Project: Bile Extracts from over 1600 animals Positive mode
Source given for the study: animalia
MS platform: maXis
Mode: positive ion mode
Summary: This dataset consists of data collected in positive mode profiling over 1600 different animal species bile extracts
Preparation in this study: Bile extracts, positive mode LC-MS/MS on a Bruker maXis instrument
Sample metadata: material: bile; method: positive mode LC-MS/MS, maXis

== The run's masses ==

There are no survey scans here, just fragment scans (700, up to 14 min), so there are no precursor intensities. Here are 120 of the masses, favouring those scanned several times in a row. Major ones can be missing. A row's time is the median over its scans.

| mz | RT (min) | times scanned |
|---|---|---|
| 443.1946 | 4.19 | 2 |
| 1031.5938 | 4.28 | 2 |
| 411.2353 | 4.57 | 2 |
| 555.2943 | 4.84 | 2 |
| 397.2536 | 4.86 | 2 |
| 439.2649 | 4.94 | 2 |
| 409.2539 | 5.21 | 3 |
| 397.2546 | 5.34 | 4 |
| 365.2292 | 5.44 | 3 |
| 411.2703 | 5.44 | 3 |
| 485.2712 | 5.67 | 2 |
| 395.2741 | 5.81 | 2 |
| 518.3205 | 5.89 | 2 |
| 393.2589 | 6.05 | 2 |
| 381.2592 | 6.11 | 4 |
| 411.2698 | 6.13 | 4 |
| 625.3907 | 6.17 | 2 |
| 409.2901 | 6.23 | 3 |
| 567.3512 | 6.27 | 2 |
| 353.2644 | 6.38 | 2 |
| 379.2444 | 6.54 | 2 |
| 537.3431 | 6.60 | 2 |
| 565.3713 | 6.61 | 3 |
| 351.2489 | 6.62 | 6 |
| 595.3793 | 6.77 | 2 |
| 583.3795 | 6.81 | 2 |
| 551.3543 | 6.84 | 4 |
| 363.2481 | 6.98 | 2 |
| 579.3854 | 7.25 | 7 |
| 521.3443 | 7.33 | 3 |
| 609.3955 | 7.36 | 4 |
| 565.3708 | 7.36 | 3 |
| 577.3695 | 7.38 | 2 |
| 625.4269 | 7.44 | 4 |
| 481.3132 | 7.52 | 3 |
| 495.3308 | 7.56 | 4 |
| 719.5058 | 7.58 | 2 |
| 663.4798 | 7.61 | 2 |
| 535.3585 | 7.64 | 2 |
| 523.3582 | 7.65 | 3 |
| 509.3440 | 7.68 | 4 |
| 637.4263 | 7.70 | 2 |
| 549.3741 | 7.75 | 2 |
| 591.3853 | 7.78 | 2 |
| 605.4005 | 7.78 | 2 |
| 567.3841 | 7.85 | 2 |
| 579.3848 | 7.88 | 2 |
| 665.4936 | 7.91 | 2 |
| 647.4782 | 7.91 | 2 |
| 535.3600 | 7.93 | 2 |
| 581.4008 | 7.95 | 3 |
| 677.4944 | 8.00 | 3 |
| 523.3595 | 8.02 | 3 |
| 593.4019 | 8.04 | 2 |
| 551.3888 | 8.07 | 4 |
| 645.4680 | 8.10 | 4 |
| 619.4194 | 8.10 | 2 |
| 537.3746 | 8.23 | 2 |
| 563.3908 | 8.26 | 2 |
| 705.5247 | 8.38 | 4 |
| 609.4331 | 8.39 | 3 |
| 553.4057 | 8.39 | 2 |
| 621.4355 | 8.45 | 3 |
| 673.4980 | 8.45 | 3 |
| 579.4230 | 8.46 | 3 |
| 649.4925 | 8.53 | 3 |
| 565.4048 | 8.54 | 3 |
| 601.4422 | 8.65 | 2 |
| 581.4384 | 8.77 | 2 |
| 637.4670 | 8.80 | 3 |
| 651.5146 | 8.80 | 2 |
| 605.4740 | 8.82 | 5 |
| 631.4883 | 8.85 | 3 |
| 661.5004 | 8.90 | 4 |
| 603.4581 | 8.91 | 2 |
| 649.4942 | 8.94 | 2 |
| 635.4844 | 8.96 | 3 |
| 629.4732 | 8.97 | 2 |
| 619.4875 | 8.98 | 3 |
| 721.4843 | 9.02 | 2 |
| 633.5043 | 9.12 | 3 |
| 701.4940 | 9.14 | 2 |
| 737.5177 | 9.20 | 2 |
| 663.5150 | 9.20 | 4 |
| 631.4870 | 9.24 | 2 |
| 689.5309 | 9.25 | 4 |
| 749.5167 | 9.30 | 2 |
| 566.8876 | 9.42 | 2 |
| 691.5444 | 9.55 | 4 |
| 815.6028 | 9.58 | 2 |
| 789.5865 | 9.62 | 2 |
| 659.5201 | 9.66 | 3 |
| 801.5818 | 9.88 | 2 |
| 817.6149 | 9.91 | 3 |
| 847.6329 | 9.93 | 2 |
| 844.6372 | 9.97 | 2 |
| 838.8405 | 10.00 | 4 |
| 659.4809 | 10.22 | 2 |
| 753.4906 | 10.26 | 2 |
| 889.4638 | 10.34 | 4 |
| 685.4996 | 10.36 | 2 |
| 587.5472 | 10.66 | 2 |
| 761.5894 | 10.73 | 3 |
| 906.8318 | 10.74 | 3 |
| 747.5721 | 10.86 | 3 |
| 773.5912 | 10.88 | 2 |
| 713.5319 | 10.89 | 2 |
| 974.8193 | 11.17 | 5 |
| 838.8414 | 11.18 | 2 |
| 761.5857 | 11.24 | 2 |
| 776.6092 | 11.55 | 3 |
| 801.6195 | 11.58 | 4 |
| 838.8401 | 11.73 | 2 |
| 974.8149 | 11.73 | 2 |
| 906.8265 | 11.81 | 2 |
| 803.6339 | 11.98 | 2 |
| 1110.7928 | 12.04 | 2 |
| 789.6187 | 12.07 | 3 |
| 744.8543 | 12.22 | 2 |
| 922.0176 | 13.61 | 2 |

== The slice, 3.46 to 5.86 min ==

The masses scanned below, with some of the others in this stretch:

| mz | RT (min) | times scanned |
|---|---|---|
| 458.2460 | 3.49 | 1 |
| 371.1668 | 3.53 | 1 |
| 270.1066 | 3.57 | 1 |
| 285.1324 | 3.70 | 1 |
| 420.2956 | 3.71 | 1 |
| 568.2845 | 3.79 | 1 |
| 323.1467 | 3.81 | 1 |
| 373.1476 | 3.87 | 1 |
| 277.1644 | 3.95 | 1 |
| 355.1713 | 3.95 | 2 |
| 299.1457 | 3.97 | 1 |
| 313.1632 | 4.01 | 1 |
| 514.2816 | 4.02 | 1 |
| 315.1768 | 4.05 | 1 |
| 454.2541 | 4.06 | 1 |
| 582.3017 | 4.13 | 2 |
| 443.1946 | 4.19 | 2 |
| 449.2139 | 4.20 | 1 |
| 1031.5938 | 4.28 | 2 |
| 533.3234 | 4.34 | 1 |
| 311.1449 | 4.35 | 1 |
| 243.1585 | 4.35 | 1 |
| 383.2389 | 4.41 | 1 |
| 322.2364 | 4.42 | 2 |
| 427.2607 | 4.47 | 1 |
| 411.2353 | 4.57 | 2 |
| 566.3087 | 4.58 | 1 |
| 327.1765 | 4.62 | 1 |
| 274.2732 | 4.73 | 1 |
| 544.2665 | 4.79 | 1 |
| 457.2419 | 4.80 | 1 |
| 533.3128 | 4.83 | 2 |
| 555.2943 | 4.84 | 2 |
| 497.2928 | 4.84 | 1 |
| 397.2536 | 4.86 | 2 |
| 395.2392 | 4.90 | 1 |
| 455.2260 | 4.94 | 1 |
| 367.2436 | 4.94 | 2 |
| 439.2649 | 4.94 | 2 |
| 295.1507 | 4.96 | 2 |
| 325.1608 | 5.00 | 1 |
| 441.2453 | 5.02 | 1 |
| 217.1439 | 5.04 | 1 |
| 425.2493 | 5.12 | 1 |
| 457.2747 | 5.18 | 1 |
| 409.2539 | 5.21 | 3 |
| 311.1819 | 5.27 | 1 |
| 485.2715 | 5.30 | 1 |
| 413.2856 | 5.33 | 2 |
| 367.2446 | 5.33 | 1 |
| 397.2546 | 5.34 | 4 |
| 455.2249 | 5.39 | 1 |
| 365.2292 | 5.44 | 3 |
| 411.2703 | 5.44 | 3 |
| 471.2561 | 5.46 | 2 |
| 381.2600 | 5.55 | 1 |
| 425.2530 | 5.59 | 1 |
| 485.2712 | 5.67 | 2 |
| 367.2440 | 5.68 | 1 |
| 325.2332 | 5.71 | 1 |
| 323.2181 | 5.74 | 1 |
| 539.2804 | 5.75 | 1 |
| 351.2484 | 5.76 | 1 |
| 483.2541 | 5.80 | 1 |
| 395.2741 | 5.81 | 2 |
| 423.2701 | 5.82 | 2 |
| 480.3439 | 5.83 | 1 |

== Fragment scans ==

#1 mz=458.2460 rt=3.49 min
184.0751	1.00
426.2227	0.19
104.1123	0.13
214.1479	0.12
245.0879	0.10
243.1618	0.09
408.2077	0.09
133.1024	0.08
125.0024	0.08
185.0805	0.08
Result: Candidate ion formulas, none certain: C25H36N3O3S+, score 0.08. Precursor loses CH4O to 426.2227.

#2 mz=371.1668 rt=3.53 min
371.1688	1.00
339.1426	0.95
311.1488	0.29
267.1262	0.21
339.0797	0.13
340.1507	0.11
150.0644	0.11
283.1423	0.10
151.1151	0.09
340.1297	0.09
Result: Precursor loses CH4O to 339.1426.

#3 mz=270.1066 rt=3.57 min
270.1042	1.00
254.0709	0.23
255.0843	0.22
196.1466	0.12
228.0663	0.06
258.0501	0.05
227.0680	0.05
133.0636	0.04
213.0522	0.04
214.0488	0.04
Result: Best ion formula, uncertain: C15H16N3S+.

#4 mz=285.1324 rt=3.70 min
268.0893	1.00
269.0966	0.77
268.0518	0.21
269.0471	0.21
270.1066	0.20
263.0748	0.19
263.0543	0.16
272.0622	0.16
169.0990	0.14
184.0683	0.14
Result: Best ion formula, uncertain: C14H21O6+. This ion alone may not settle the call.

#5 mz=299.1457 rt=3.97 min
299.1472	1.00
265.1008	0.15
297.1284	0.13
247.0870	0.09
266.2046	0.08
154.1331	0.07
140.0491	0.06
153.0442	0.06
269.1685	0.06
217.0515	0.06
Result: The ion is C13H24NaO6+. This ion alone may not settle the call.

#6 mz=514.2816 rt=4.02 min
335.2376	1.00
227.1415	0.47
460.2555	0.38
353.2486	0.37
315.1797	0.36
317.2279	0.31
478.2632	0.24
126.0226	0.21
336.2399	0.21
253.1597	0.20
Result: The ion is C26H44NO7S+. Class: Steroids and steroid derivatives. A better scan would help confirm this.
Possible structures for C26H43NO7S [M+H]+ (probability):
CC(CCC(=O)NCCS(=O)(=O)O)C1CCC2C3C(=CC(O)C12C)C1(C)CCC(O)CC1CC3O, p=0.24
CC(CCC(=O)NCCS(=O)(=O)O)C1CCC23C4C(CC(O)C12C)C1(C)CCC(O)CC1CC43O, p=0.05
not listed, p=0.71
Annotated peaks:
m/z 126.0226 C2H8NO3S+
m/z 227.1415 C16H19O+
m/z 315.1797 C16H27O6+
m/z 478.2632 C26H40NO5S+

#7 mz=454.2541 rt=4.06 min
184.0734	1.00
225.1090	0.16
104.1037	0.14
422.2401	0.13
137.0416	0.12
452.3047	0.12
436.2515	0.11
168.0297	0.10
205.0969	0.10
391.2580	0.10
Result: Best ion formula, uncertain: C20H41NO8P+.
Possible structures for C20H41NO8P [M]+ (probability):
CCCCCC(=O)OCC(COP(=O)(O)OCC[N+](C)(C)C)OC(=O)CCCCC, p=0.40
not listed, p=0.60
Annotated peaks:
m/z 168.0297 C7H6NO4+
m/z 184.0734 C5H15NO4P+
m/z 205.0969 C9H18O3P+

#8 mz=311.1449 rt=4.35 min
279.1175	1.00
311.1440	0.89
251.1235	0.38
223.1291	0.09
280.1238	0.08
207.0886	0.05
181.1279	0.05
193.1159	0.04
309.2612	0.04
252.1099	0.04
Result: Precursor loses CH4O to 279.1175, C2H4O2 to 251.1235.

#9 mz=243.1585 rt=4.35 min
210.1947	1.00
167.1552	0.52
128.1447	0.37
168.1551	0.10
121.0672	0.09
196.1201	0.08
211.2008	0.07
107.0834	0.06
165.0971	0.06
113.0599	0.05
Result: Low-mass fragments fit 167.1552 C10H19N2+.

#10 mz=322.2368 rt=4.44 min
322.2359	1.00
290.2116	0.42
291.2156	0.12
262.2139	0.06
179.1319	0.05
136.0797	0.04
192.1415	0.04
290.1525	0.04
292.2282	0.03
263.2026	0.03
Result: Best ion formula, uncertain: C19H32NO3+. A better scan would help confirm this.
Annotated peaks:
m/z 262.2139 C17H28NO+
m/z 263.2026 C17H27O2+
m/z 290.2116 C18H28NO2+
m/z 292.2282 C18H30NO2+
m/z 322.2359 precursor

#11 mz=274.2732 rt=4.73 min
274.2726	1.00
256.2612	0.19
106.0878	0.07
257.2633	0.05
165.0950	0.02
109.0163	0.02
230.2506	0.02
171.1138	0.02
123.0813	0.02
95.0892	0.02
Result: Best ion formula, uncertain: C16H36NO2+.

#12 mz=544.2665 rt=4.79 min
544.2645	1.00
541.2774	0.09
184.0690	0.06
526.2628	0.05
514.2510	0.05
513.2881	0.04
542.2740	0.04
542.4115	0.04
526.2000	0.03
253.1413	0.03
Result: Not annotated.

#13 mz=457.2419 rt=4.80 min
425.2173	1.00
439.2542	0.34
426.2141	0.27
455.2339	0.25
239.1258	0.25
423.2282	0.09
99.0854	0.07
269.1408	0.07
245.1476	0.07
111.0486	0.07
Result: Best ion formula, uncertain: C25H38NaO4S+. This ion alone may not settle the call. Much of the strong signal is not assigned to this ion.

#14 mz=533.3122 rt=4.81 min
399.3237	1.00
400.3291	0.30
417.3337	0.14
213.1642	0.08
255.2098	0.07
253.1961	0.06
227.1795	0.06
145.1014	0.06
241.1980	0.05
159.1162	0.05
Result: The ion is C27H49O8S+. Much of the strong signal is not assigned to this ion.

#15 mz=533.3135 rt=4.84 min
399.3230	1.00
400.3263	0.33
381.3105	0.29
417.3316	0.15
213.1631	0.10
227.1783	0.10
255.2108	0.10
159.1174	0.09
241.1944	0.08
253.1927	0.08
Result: The ion is C27H49O8S+. Much of the strong signal is not assigned to this ion.

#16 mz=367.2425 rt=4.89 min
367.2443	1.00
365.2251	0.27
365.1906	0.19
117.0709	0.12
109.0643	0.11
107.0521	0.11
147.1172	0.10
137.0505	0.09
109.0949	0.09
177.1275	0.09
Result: Best ion formula, uncertain: C19H36NaO5+. This ion alone may not settle the call.

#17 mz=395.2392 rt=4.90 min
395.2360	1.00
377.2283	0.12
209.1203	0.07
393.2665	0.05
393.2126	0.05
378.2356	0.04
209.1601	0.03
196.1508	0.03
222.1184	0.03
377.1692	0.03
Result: Precursor loses H2O to 377.2283.

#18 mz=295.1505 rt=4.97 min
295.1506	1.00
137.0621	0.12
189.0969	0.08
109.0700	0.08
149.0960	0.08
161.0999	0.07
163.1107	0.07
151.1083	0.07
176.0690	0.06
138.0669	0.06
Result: Best ion formula, uncertain: C16H23O5+. This ion alone may not settle the call.

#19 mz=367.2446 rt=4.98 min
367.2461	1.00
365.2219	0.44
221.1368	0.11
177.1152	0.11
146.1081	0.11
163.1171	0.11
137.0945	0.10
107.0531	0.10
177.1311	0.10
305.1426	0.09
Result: Best ion formula, uncertain: C19H36NaO5+. This ion alone may not settle the call.

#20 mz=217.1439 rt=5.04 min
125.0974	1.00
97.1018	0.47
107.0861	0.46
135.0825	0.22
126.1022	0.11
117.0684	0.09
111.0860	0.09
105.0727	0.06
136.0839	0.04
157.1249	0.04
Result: Best ion formula, uncertain: C11H21O4+.
Annotated peaks:
m/z 97.1018 C7H13+
m/z 107.0861 C8H11+
m/z 117.0684 C9H9+
m/z 125.0974 C8H13O+

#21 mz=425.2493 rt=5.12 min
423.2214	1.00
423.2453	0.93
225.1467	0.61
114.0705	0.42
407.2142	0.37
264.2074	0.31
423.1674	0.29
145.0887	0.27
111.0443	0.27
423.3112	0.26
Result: Best ion formula, uncertain: C19H39NO7P+. The selected precursor is its M+1 isotope peak.

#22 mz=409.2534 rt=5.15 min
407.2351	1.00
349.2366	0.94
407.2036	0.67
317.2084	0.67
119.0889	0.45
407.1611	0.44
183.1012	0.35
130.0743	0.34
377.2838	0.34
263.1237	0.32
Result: No confident match or formula.

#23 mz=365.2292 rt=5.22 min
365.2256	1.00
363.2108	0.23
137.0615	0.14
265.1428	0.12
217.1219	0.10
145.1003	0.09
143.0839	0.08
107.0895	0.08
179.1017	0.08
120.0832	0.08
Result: Not annotated.

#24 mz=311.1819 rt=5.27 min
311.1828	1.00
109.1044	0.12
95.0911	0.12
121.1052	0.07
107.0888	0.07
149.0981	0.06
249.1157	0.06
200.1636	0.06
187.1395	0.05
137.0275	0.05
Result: Best ion formula, uncertain: C17H27O5+. A better scan would help confirm this.

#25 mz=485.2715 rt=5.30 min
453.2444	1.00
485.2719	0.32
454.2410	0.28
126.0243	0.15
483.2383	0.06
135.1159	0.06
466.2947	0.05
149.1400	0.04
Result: Best ion formula, uncertain: C27H42NaO4S+. This ion alone may not settle the call.
Annotated peaks:
m/z 135.1159 C10H15+
m/z 453.2444 C26H38NaO3S+
m/z 485.2719 precursor

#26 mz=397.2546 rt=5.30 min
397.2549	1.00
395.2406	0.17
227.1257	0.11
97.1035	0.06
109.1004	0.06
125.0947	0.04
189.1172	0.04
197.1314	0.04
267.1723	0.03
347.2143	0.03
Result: Best ion formula, uncertain: C22H37O6+. A better scan would help confirm this.

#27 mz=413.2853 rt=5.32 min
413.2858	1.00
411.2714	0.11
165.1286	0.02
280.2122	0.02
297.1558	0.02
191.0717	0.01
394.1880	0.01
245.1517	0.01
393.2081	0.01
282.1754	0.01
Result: Low-mass fragments fit 165.1286 C11H17O+.

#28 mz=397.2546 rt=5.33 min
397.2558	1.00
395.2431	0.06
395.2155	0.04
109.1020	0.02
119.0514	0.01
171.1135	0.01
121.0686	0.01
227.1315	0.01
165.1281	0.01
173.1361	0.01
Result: Best ion formula, uncertain: C22H37O6+. A better scan would help confirm this.

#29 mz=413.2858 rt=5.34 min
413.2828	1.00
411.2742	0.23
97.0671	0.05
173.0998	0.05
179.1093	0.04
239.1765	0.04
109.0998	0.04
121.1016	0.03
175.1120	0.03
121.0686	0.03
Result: Low-mass fragments fit 121.1016 C9H13+.

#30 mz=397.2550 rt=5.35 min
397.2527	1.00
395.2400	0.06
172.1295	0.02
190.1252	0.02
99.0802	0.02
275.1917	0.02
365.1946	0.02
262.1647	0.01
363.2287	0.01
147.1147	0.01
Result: Unassigned.

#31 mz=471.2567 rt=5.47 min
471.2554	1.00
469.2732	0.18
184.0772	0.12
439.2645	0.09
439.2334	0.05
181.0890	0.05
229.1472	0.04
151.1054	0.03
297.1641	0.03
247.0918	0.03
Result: Precursor loses CH4O to 439.2334.

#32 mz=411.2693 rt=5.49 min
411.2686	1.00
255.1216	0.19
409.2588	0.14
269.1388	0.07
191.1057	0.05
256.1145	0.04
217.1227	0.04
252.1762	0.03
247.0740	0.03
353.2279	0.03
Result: Best ion formula, uncertain: C19H41NO6P+. The selected precursor is its M+1 isotope peak.

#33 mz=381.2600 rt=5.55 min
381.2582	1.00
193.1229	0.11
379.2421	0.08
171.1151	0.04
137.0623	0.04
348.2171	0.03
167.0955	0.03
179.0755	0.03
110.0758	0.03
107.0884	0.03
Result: The ion is C20H38NaO5+. This ion alone may not settle the call.

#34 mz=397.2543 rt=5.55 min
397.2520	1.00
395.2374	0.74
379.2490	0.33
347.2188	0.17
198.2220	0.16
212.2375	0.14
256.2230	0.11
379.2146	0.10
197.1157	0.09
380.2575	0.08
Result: Best ion formula, uncertain: C20H38NaO6+. A better scan would help confirm this.

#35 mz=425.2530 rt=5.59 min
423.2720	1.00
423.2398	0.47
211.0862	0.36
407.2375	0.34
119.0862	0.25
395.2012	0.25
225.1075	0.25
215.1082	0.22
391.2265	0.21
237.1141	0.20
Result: Low-mass fragments fit 119.0862 C9H11+.

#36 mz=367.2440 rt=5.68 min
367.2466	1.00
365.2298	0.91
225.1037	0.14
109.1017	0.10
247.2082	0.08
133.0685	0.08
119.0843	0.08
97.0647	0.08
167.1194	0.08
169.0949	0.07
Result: Low-mass fragments fit 109.1017 C8H13+.

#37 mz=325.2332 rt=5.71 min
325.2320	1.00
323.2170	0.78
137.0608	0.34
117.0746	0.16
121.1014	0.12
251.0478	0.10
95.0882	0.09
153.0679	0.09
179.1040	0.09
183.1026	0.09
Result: Low-mass fragments fit 121.1014 C9H13+.

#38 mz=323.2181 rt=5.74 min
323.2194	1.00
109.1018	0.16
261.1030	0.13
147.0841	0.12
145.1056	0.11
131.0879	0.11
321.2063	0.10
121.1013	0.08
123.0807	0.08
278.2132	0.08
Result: Best ion formula, uncertain: C19H31O4+. A better scan would help confirm this.

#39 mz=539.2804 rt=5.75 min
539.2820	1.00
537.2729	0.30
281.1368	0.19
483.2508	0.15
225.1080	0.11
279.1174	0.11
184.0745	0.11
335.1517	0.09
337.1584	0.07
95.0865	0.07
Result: Low-mass fragments fit 95.0865 C7H11+.

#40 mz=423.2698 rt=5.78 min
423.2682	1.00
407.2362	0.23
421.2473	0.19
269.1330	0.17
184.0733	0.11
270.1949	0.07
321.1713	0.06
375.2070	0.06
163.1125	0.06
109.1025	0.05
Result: Low-mass fragments fit 109.1025 C8H13+.

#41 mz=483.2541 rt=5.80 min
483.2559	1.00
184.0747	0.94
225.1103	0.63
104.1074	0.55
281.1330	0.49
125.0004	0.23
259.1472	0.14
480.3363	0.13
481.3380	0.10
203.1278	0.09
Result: Candidate ion formulas, none certain: C20H39N2O11+, score 0.10. Low-mass fragments fit 104.1074 C5H14NO+.

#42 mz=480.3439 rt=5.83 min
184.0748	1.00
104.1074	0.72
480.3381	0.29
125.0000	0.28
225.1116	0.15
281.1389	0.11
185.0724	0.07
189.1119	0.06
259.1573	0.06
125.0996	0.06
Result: The ion is C24H51NO6P+.

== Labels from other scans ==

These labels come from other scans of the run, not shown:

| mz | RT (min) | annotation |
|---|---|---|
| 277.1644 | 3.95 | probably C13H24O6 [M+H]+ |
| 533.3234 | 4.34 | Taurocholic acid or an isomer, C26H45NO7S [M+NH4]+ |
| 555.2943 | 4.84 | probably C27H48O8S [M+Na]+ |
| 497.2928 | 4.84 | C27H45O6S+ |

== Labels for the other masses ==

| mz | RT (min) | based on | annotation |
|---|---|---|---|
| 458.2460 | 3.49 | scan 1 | not assigned |
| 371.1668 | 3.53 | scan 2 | not assigned |
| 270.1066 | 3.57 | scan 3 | tentatively C15H16N3S+ |
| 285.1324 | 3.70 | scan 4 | tentatively C14H21O6+ |
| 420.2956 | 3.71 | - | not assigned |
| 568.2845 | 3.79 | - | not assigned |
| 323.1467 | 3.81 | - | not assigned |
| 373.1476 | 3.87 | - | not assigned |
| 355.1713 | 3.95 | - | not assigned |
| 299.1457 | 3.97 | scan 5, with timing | probably [M+Na]+ of the molecule that gives 277.1644 (C13H24O6) |
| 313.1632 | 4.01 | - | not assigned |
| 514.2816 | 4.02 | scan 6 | probably C26H44NO7S+ |
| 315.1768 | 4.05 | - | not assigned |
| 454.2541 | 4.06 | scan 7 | tentatively C20H41NO8P+ |
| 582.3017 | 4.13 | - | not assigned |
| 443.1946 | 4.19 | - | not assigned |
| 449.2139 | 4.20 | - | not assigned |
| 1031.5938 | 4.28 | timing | probably [2M+H]+ of the molecule that gives 533.3234 (Taurocholic acid or an isomer) |
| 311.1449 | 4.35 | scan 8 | not assigned |
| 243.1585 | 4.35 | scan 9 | not assigned |
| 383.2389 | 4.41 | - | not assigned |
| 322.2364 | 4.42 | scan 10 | tentatively C19H32NO3+ |
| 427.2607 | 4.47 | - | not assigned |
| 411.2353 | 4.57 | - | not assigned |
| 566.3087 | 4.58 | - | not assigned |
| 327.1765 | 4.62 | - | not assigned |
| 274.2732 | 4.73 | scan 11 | tentatively C16H36NO2+ |
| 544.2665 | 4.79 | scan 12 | not assigned |
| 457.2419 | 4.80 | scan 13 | tentatively C25H38NaO4S+ (the spectrum may be mixed) |
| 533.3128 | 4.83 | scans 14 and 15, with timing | probably [M+H]+ of the molecule that gives 555.2943 (C27H48O8S) |
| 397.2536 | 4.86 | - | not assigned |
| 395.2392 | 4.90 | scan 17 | not assigned |
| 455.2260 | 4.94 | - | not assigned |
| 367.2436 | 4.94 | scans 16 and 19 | tentatively C19H36NaO5+ |
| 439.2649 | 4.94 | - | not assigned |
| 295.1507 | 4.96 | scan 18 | tentatively C16H23O5+ |
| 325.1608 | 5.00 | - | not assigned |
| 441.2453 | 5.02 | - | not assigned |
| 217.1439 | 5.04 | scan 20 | tentatively C11H21O4+ |
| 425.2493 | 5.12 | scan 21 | perhaps an isotope peak of C19H39NO7P+ |
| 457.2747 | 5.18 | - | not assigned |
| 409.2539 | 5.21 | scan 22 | not assigned |
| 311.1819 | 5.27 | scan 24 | tentatively C17H27O5+ |
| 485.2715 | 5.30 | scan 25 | tentatively C27H42NaO4S+ |
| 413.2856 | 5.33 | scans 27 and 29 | not assigned |
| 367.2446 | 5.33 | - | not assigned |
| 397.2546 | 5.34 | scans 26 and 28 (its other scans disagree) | tentatively C22H37O6+ |
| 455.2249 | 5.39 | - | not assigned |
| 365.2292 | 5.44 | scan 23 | not assigned |
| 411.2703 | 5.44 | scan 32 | perhaps an isotope peak of C19H41NO6P+ |
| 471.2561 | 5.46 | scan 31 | not assigned |
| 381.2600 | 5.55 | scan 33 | probably C20H38NaO5+ |
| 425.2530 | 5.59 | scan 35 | not assigned |
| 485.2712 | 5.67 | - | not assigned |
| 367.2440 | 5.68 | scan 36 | not assigned |
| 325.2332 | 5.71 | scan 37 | not assigned |
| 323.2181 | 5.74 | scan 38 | tentatively C19H31O4+ |
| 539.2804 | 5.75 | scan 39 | not assigned |
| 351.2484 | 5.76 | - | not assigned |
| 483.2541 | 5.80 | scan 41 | not assigned |
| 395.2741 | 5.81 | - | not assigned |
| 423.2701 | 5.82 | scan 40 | not assigned |
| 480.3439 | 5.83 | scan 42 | probably C24H51NO6P+ |

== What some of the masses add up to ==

- At 3.95 min, 2 masses probably come from one molecule, C13H24O6: 277.1644 [M+H]+ and 299.1457 [M+Na]+.
- At 4.34 min, 2 masses probably come from one molecule, Taurocholic acid or an isomer (C26H45NO7S): 533.3234 [M+NH4]+ and 1031.5938 [2M+H]+.
- At 4.84 min, 2 masses probably come from one molecule, C27H48O8S: 555.2943 [M+Na]+ and 533.3128 [M+H]+.